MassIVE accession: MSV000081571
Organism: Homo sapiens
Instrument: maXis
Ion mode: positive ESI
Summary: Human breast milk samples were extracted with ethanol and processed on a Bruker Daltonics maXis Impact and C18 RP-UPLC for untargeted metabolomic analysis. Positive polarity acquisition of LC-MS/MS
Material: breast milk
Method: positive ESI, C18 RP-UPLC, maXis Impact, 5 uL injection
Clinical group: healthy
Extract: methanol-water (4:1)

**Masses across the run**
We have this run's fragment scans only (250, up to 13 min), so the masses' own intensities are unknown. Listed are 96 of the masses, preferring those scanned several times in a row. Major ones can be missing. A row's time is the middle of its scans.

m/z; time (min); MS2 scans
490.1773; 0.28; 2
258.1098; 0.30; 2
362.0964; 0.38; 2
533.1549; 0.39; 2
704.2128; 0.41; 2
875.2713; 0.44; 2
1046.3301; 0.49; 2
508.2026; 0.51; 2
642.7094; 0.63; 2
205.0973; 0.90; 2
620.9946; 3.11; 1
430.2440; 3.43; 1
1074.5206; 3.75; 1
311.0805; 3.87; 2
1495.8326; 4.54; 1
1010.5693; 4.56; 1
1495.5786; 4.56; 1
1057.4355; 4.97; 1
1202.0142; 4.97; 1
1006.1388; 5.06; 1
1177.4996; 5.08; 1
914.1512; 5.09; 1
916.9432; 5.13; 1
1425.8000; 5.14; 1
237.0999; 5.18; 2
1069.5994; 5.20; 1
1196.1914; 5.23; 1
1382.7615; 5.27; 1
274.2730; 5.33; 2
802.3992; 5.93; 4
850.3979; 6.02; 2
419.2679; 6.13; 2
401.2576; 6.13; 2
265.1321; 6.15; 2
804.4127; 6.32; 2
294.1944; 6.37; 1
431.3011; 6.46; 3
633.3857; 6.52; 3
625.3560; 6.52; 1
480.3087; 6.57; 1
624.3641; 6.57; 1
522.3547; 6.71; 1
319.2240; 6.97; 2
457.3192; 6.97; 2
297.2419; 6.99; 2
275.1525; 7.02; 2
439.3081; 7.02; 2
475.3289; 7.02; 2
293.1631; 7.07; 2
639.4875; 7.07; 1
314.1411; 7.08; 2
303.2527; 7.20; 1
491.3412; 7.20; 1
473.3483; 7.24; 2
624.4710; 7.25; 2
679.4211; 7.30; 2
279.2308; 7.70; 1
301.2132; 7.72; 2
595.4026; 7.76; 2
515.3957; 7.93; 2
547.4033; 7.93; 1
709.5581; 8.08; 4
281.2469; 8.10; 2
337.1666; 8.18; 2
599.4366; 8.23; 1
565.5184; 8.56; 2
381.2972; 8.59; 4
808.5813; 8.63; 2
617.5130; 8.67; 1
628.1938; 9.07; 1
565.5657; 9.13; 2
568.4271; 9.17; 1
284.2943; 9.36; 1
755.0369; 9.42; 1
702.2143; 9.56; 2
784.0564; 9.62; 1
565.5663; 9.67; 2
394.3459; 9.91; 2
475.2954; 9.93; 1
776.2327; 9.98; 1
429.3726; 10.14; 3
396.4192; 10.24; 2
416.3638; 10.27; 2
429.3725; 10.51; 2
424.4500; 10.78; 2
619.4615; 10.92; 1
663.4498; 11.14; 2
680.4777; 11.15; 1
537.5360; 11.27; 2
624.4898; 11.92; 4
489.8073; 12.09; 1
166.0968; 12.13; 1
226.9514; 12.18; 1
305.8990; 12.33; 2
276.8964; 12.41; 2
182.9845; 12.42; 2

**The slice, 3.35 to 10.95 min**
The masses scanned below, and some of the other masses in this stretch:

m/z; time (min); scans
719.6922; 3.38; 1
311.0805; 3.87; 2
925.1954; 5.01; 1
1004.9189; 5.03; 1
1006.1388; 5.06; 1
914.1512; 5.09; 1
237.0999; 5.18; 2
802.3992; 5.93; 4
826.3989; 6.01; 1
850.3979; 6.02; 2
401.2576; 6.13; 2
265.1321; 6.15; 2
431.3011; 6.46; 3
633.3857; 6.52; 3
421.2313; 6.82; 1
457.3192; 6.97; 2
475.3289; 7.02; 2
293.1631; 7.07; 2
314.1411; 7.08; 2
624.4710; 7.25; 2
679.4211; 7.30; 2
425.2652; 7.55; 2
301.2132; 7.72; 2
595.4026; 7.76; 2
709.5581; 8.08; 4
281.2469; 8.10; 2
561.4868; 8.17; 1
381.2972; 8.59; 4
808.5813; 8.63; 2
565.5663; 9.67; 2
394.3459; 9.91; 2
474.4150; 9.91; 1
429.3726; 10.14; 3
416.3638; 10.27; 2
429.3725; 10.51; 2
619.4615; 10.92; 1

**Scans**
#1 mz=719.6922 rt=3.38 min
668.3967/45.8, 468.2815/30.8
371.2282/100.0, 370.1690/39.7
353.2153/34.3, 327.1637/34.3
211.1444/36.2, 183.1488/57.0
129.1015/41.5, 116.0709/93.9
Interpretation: Small ions: 116.0709 C5H10NO2+. Formula: undetermined. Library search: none.

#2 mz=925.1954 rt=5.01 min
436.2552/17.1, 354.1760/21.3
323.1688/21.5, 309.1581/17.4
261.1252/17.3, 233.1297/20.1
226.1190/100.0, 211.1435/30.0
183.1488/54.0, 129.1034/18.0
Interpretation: Formula: undetermined. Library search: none.

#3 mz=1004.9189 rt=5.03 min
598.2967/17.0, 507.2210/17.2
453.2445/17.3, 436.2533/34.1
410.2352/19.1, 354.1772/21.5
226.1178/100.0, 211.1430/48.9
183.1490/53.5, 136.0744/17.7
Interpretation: Formula: undetermined. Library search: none.

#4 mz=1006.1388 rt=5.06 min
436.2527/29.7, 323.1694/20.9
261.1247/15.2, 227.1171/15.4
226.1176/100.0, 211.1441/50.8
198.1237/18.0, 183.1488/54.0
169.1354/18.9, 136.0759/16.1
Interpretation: Small ions: 136.0759 C8H10NO+. Formula: undetermined. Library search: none.

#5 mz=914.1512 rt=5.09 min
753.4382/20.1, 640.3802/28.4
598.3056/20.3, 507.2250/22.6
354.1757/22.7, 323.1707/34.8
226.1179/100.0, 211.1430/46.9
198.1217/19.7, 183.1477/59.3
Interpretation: Formula: undetermined. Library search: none.

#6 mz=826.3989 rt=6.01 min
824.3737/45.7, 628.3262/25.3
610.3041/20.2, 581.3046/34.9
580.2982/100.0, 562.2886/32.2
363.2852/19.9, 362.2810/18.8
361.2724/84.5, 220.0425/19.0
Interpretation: Formula: undetermined. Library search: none.

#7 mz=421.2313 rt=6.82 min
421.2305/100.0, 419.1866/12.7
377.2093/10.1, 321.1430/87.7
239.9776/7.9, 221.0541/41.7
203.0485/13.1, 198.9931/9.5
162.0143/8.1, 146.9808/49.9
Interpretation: Tentatively Tri(butoxyethyl)phosphate, CCCCOCCOP(=O)(OCCOCCCC)OCCOCCCC (C18H39O7P, [M+Na]+). Estimated probability 0.58. Class: Organic phosphoric acids and derivatives.
Possible structures for C18H39O7P [M+Na]+ (probability): Tri(butoxyethyl)phosphate, CCCCOCCOP(=O)(OCCOCCCC)OCCOCCCC, p=0.62; none of these, p=0.38
Peak assignments: 421.2305: C18H39NaO7P+ (precursor); 321.1430: C12H27NaO6P+; 221.0541: C6H15NaO5P+; 146.9808: C2H5NaO4P+

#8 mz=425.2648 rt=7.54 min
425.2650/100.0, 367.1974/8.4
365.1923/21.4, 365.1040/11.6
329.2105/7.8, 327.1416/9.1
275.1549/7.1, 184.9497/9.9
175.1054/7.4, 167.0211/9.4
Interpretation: Tentative composition C25H38NaO4+. Another ion of the same compound would help confirm this.

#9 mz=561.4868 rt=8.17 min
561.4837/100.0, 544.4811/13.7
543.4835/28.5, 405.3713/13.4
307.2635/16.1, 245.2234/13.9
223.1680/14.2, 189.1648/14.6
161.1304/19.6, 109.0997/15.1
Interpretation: Formula: undetermined. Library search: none.

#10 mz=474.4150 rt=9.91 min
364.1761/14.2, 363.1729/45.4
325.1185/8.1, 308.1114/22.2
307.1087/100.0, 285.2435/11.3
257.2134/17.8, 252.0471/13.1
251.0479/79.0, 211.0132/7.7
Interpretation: Composition C27H56NO5+; not identified further. Some main peaks are unassigned, so the spectrum may be mixed.

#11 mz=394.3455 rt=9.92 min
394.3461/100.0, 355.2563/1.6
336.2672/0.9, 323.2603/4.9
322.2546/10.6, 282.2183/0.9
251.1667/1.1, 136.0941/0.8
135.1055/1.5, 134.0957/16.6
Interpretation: Tentatively DODPA, CC(C)(C)CC(C)(C)c1ccc(Nc2ccc(C(C)(C)CC(C)(C)C)cc2)cc1 (C28H43N, [M+H]+). Estimated probability 0.67. Class: Benzene and substituted derivatives.
Possible structures for C28H43N [M+H]+ (probability): DODPA, CC(C)(C)CC(C)(C)c1ccc(Nc2ccc(C(C)(C)CC(C)(C)C)cc2)cc1, p=0.67; CCCCCC(C)(C)c1ccc(Nc2ccc(C(C)(C)CCCCC)cc2)cc1, p=0.12; CCC(C)(C)C(C)(C)c1ccc(Nc2ccc(C(C)(C)C(C)(C)CC)cc2)cc1, p=0.04; none of these, p=0.17
Peak assignments: 394.3461: C28H44N+ (precursor); 336.2672: C24H34N+; 322.2546: C23H32N+; 134.0957: C9H12N+

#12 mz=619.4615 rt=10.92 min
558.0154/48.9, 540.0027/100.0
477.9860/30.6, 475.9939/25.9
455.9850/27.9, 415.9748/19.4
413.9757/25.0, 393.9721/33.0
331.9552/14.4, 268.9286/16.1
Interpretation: Formula: undetermined. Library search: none.

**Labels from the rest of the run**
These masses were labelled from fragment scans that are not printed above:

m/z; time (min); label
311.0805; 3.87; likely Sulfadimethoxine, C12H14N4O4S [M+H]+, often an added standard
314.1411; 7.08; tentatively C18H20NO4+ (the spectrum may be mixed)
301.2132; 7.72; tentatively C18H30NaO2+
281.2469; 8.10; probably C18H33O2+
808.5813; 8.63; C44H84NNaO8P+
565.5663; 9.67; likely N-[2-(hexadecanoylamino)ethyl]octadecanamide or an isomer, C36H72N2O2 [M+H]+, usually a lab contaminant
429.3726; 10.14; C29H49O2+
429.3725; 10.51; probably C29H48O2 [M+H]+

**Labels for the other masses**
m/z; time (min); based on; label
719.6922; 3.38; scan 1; unassigned
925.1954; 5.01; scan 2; unassigned
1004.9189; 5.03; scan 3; unassigned
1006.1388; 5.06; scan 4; unassigned
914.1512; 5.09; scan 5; unassigned
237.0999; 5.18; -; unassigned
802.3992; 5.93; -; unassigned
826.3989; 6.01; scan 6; unassigned
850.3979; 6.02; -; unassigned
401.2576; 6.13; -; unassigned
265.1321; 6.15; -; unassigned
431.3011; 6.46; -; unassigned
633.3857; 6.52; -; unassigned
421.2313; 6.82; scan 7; tentatively Tri(butoxyethyl)phosphate, C18H39O7P [M+Na]+, usually a lab contaminant
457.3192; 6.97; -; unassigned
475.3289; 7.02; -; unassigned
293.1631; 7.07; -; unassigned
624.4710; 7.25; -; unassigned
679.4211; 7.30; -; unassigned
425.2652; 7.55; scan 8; tentatively C25H38NaO4+
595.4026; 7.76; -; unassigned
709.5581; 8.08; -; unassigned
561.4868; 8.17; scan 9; unassigned
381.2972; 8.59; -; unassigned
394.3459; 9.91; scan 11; tentatively DODPA, C28H43N [M+H]+, usually a lab contaminant
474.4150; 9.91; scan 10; probably C27H56NO5+ (the spectrum may be mixed)
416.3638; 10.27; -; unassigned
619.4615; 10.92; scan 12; unassigned